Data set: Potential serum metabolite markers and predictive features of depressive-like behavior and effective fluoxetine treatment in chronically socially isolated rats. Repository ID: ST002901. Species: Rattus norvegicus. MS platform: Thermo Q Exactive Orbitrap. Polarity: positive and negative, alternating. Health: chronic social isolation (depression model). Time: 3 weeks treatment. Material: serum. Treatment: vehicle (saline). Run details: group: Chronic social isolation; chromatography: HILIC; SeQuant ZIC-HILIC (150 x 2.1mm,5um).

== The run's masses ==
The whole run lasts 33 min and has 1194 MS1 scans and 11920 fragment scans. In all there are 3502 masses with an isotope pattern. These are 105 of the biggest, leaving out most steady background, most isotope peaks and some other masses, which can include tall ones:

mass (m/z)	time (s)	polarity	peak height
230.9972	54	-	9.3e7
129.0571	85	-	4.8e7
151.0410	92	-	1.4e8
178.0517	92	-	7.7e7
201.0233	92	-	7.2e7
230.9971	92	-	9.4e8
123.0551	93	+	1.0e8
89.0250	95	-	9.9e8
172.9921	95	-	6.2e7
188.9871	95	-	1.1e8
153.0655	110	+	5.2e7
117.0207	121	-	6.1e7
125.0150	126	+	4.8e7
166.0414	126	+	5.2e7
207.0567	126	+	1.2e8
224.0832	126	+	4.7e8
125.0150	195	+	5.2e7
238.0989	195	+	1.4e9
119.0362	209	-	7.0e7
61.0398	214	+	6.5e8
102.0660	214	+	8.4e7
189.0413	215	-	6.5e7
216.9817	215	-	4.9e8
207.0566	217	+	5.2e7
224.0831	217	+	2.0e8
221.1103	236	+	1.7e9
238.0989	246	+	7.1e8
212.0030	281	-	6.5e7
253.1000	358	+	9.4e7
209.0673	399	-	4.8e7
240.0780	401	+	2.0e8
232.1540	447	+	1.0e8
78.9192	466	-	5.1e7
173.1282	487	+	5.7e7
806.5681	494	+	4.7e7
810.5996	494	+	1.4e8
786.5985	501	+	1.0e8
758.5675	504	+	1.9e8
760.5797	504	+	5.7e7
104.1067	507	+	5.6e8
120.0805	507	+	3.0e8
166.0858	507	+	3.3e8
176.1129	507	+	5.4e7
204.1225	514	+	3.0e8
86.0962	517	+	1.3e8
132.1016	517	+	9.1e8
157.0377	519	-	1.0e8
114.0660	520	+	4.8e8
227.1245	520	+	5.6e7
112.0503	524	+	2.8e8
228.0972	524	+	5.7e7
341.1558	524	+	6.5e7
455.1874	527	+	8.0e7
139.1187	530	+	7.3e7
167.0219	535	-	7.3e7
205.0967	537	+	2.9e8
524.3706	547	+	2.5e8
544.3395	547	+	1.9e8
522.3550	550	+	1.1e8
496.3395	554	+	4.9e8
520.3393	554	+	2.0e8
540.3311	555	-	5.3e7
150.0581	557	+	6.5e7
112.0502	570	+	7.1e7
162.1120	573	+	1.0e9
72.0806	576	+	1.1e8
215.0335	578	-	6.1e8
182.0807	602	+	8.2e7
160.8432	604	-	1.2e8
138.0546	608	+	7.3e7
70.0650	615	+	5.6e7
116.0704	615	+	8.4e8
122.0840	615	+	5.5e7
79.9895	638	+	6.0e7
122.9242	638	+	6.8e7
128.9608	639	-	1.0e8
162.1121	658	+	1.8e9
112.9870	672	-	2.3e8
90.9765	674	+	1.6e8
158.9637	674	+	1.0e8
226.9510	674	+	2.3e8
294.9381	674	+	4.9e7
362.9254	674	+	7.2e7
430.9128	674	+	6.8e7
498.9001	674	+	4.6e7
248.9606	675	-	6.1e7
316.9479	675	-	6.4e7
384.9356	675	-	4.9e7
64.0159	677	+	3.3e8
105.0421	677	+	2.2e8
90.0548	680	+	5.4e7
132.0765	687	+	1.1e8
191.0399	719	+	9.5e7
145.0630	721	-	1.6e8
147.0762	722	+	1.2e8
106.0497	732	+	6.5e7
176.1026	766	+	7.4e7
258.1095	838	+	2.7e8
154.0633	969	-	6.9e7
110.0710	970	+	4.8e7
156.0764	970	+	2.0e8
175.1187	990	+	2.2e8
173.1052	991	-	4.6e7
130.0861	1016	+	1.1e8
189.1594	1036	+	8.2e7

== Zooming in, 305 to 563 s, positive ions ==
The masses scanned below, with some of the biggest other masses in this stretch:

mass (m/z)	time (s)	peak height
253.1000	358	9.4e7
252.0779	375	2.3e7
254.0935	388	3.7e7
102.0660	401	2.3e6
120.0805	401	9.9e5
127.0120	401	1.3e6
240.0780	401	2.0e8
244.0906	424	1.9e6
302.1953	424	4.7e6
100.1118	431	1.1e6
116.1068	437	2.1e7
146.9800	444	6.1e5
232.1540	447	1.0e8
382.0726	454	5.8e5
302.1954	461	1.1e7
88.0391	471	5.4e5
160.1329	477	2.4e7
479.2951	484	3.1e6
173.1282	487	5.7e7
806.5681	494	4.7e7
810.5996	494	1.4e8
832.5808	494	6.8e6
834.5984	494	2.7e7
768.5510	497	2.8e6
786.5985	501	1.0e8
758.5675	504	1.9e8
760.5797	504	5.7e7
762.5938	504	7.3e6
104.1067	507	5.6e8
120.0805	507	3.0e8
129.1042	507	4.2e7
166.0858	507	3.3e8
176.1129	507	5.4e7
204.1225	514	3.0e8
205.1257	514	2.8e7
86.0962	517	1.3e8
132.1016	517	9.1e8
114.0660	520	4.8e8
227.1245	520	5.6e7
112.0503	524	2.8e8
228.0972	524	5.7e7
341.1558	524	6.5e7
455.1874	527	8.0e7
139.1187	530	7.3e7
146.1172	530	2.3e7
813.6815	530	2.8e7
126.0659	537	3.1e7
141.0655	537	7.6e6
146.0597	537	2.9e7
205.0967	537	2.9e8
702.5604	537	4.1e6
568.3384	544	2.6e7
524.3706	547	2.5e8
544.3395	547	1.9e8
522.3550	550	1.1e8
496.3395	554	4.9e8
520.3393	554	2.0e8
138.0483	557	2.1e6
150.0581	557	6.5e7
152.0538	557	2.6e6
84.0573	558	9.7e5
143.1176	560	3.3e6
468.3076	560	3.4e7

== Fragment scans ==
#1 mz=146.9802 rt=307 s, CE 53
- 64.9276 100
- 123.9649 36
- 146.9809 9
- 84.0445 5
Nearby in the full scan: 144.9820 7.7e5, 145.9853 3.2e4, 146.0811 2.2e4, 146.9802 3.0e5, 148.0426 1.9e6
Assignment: Reads as inorganic or metal-containing ion. (p = 0.65)

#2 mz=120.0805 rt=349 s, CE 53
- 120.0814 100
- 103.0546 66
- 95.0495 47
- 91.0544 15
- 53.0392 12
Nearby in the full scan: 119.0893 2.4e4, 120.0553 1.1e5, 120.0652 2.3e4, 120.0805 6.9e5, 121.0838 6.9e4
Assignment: Ion formula C8H10N+; adduct and structure open. (p = 1.00).
Fragment ions:
  53.0392 = C4H5+ (C4H5N lost)
  91.0544 = C7H7+ (CH3N lost)
  103.0546 = C8H7+ (NH3 lost)
  120.0814 = precursor

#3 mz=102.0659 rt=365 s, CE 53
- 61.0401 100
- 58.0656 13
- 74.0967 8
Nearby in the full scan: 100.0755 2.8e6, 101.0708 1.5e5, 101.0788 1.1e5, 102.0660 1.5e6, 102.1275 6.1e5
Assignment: Ion formula C3H8N3O+; adduct and structure open. (p = 1.00)

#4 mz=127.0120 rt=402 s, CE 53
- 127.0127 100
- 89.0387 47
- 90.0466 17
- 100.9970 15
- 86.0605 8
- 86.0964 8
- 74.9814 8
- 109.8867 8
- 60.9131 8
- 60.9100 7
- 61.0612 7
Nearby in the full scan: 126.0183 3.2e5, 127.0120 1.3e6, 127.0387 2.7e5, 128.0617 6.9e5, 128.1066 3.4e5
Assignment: Unknown.

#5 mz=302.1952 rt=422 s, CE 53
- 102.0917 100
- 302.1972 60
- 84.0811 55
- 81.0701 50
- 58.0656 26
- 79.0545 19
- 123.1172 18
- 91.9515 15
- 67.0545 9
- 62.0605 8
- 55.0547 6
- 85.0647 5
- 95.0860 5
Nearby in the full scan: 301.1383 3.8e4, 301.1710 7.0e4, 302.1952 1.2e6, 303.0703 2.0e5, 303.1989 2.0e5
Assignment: Likely formula C15H27NO5 ([M+H]+, ion C15H28NO5+). (p = 0.77).
Fragment ions:
  55.0547 = C4H7+
  58.0656 = C3H8N+
  62.0605 = C2H8NO+
  67.0545 = C5H7+
  79.0545 = C6H7+
  81.0701 = C6H9+
  84.0811 = C5H10N+
  85.0647 = C5H9O+
  95.0860 = C7H11+
  102.0917 = C5H12NO+
  123.1172 = C9H15+
  302.1972 = precursor
Possible structures for C15H27NO5 [M+H]+ (probability):
  CC1(C)CC(OC(=O)CCC(=O)O)CC(C)(C)N1CCO, p=11%
  CC1(C)CC(O)CC(C)(C)N1CCOC(=O)CCC(=O)O, p=4%
  something else, p=85%

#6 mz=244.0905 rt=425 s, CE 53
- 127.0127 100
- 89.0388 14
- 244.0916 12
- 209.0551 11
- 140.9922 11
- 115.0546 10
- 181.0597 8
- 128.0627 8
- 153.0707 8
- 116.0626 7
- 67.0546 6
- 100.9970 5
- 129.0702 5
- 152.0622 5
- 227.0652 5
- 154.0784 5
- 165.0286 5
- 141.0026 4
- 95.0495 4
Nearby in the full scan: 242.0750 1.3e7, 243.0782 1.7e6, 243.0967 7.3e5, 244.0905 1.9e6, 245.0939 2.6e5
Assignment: Mass differences fit H2O + NH3 to 209.0551.

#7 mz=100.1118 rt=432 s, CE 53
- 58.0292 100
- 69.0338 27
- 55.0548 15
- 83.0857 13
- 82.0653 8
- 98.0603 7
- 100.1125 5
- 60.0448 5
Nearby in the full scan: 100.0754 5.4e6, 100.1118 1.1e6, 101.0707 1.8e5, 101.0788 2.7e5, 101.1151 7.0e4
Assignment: Ion formula C6H14N+; adduct and structure open. The spectrum may be mixed.

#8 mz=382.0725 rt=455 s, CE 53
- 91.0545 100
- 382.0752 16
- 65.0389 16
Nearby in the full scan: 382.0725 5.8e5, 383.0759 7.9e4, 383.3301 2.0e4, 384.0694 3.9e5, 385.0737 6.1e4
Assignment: Formula candidates: C12H20N3O7S2+ 0.28; C11H16N3O12+ 0.09.

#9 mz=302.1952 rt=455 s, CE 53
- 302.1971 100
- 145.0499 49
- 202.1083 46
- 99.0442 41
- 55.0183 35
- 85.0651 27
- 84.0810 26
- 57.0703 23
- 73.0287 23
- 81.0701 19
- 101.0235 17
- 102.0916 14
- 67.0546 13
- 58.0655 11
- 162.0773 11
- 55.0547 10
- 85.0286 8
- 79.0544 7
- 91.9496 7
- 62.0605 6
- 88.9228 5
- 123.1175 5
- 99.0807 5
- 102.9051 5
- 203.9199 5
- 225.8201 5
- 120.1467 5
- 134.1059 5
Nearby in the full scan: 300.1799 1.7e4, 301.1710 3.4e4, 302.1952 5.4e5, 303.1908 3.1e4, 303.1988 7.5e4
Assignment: Tentatively CC1(C)CC(O)CC(C)(C)N1CCOC(=O)CCC(=O)O (C15H27NO5, [M+H]+). (p = 0.59).
Fragment ions:
  55.0183 = C3H3O+
  55.0547 = C4H7+
  57.0703 = C4H9+
  58.0655 = C3H8N+
  62.0605 = C2H8NO+
  67.0546 = C5H7+
  73.0287 = C3H5O2+
  79.0544 = C6H7+
  81.0701 = C6H9+
  84.0810 = C5H10N+
  85.0286 = C4H5O2+
  85.0651 = C5H9O+
  99.0442 = C5H7O2+
  99.0807 = C6H11O+
  101.0235 = C4H5O3+
  102.0916 = C5H12NO+
  123.1175 = C9H15+
  145.0499 = C6H9O4+
  162.0773 = C6H12NO4+
  202.1083 = C9H16NO4+
  302.1971 = precursor
Possible structures for C15H27NO5 [M+H]+ (probability):
  CC1(C)CC(O)CC(C)(C)N1CCOC(=O)CCC(=O)O, p=59%
  CC1(C)CC(O)CC(C)(C)N1CCOC(=O)CCOC=O, p=4%
  something else, p=37%

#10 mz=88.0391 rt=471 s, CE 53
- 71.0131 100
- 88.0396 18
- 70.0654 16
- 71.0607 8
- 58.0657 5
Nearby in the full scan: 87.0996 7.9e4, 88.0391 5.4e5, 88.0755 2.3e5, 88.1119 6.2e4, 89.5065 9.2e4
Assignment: Ion formula C3H6NO2+; adduct and structure open. A better scan would help confirm this. (p = 0.98).
Fragment ions:
  71.0131 = C3H3O2+ (NH3 lost)
  88.0396 = precursor

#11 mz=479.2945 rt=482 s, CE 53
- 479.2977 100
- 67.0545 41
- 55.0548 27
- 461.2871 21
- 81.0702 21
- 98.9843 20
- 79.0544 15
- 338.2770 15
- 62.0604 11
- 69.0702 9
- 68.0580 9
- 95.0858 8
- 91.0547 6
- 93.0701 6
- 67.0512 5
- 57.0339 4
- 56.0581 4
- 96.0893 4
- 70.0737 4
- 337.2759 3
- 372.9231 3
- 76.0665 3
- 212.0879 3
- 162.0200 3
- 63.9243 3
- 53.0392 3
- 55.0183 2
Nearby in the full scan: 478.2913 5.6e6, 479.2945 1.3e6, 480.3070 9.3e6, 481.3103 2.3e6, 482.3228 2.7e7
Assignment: Likely the lipid LPE 18:2 (C23H44NO7P, [M+H]+). What was isolated is the M+1 isotope of that ion. (p = 0.79)

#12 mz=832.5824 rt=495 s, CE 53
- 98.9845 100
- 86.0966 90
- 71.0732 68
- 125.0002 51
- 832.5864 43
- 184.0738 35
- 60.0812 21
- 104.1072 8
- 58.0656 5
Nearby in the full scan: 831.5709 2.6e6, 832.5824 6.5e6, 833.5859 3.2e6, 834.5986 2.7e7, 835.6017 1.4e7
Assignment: Likely the lipid PC 38:4 (C46H84NO8P, [M+Na]+). This ion alone may not settle the call. (p = 0.85).
Fragment ions:
  58.0656 = C3H8N+
  60.0812 = C3H10N+
  86.0966 = C5H12N+
  104.1072 = C5H14NO+
  832.5864 = precursor

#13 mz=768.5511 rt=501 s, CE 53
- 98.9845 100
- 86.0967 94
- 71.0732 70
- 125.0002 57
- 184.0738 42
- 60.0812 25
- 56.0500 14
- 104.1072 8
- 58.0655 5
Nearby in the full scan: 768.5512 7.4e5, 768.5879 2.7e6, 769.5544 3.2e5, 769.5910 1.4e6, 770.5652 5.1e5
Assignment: Ion formula probably C43H79NO8P+. (p = 0.83) The spectrum may be mixed.
Fragment ions:
  56.0500 = C3H6N+
  58.0655 = C3H8N+
  60.0812 = C3H10N+
  86.0967 = C5H12N+
  98.9845 = H4O4P+
  104.1072 = C5H14NO+
  125.0002 = C2H6O4P+
  184.0738 = C5H15NO4P+

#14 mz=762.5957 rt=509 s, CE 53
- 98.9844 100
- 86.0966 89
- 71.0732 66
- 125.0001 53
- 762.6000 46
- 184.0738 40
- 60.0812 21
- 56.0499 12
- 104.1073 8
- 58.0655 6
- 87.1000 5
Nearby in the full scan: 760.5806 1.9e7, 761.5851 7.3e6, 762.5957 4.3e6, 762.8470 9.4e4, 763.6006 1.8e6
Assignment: Likely the lipid PC 34:0 (C42H84NO8P, [M+H]+). A better scan would help confirm this. (p = 0.87).
Fragment ions:
  56.0499 = C3H6N+
  58.0655 = C3H8N+
  60.0812 = C3H10N+
  86.0966 = C5H12N+
  98.9844 = H4O4P+
  104.1073 = C5H14NO+
  125.0001 = C2H6O4P+
  184.0738 = C5H15NO4P+
  762.6000 = precursor

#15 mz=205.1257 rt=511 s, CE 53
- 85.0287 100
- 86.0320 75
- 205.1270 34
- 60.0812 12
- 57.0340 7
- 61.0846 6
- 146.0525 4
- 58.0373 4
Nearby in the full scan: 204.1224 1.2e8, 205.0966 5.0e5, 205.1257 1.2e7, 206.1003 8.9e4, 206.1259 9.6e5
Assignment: Ion formula C9H18NO4+; adduct and structure open. (p = 0.98) Likely class: Carboxylic acids and derivatives. What was isolated is the M+1 isotope of that ion.

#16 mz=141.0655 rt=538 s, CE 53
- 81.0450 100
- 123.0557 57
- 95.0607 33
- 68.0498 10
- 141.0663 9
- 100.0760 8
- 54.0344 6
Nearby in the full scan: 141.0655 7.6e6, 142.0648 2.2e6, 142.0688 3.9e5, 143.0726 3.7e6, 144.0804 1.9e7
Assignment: Tentatively imidazole propionate, O=C(O)CCc1c[nH]cn1 (C6H8N2O2, [M+H]+). (p = 0.52).
Fragment ions:
  54.0344 = C3H4N+ (C3H5NO2 lost)
  68.0498 = C4H6N+ (C2H3NO2 lost)
  81.0450 = C4H5N2+ (C2H4O2 lost)
  95.0607 = C5H7N2+ (CH2O2 lost)
  123.0557 = C6H7N2O+ (H2O lost)
  141.0663 = precursor
Possible structures for C6H8N2O2 [M+H]+ (probability):
  imidazole propionate, O=C(O)CCc1c[nH]cn1, p=52%
  2-(1,2-dihydropyrazin-2-yl)acetic acid, O=C(O)CC1C=NC=CN1, p=5%
  something else, p=43%

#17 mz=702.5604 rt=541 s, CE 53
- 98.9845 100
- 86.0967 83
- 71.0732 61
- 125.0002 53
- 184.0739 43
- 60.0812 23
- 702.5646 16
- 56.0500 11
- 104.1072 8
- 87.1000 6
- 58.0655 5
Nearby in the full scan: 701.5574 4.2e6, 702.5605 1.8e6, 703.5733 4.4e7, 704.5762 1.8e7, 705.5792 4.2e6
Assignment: Tentatively the lipid SM 34:2;O2 (C39H77N2O6P, [M+H]+). What was isolated is the M+1 isotope of that ion. (p = 0.66)

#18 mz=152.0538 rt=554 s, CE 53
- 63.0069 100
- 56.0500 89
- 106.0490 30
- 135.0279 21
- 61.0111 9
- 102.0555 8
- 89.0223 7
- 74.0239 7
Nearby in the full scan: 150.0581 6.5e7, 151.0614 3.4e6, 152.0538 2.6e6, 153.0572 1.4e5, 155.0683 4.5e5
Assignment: Mass differences fit NH3 to 135.0279, CH2O2 to 106.0490.

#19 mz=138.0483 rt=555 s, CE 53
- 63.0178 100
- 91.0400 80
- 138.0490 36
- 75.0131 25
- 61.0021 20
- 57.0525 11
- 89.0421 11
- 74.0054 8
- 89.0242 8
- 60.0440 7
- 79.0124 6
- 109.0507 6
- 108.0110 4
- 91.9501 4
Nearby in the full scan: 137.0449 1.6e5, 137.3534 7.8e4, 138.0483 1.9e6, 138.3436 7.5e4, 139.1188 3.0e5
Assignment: Mass differences fit C2H5NO2 to 63.0178.

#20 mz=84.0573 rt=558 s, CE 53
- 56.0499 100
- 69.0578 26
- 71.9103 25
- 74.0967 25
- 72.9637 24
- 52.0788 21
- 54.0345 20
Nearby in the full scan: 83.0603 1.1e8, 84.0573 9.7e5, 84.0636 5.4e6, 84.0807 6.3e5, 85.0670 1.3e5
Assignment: No confident match or formula. The spectrum may be mixed.

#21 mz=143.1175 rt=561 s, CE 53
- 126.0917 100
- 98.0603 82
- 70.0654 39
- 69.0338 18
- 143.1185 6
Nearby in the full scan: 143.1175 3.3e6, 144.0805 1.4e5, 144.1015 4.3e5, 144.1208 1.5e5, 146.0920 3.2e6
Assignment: Likely 1-(3-aminopropyl)pyrrolidin-2-one, NCCCN1CCCC1=O (C7H14N2O, [M+H]+). (p = 0.77).
Fragment ions:
  69.0338 = C4H5O+ (C3H10N2 lost)
  70.0654 = C4H8N+ pyrrolinium (proline/pyrrolidine immonium)
  98.0603 = C5H8NO+ (C2H7N lost)
  126.0917 = C7H12NO+ (NH3 lost)
  143.1185 = precursor
Possible structures for C7H14N2O [M+H]+ (probability):
  1-(3-aminopropyl)pyrrolidin-2-one, NCCCN1CCCC1=O, p=77%
  something else, p=23%

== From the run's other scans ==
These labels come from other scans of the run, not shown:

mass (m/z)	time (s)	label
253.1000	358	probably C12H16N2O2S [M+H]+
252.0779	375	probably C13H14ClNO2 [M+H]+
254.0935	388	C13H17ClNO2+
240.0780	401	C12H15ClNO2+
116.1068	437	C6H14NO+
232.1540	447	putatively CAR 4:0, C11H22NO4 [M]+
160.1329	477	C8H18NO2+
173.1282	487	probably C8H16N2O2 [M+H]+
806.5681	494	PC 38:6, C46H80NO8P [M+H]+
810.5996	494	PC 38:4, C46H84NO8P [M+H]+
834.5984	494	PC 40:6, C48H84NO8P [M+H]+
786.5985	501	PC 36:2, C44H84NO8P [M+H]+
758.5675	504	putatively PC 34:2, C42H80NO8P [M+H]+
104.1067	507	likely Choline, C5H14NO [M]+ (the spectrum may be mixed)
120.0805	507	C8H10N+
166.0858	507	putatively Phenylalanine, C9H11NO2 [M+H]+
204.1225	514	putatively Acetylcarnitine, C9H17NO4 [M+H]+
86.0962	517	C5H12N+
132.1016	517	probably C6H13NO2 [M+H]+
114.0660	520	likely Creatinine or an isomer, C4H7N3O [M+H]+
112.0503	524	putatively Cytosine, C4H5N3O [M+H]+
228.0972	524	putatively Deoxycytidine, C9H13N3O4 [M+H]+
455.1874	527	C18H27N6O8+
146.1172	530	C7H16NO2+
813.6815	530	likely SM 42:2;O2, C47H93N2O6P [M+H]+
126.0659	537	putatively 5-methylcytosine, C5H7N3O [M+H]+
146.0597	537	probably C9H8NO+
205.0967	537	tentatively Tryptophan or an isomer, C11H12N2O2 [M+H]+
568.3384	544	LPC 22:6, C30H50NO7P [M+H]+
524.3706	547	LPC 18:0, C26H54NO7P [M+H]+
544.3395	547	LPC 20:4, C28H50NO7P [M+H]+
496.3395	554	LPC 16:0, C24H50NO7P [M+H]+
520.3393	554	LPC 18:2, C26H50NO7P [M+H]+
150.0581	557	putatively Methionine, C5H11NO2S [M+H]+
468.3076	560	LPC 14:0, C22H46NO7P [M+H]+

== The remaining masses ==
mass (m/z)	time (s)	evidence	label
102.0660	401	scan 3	C3H8N3O+
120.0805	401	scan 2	C8H10N+
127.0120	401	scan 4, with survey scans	probably an isotope peak of 125.0150
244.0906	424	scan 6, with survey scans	probably an isotope peak of 242.0933
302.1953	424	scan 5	probably C15H27NO5 [M+H]+
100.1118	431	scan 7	probably C6H14N+ (the spectrum may be mixed)
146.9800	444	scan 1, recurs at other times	probably an inorganic or metal-containing ion (perhaps background, or a peak's tail)
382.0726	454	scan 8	not assigned
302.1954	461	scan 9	tentatively CC1(C)CC(O)CC(C)(C)N1CCOC(=O)CCC(=O)O, C15H27NO5 [M+H]+, usually a lab contaminant
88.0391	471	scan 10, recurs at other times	probably C3H6NO2+ (perhaps background, or a peak's tail)
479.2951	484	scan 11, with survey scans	probably an isotope peak of 478.2918
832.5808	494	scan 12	likely PC 38:4, C46H84NO8P [M+Na]+
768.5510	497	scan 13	tentatively C43H79NO8P+ (the spectrum may be mixed)
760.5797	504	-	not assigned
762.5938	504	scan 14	likely PC 34:0, C42H84NO8P [M+H]+
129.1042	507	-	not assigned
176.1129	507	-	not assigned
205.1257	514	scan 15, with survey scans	probably an isotope peak of 204.1225
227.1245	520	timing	probably [2M+H]+ of the molecule that gives 114.0660 (likely Creatinine or an isomer)
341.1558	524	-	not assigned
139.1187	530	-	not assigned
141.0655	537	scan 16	tentatively imidazole propionate, C6H8N2O2 [M+H]+
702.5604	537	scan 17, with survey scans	probably an isotope peak of 701.5570
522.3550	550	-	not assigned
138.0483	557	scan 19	not assigned
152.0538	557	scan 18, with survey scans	probably an isotope peak of 150.0581
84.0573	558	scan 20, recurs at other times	not assigned (perhaps background, or a peak's tail)
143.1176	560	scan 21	likely 1-(3-aminopropyl)pyrrolidin-2-one, C7H14N2O [M+H]+

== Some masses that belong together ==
- At 520 s, 2 masses probably come from one molecule, likely Creatinine or an isomer (C4H7N3O): 114.0660 [M+H]+ and 227.1245 [2M+H]+.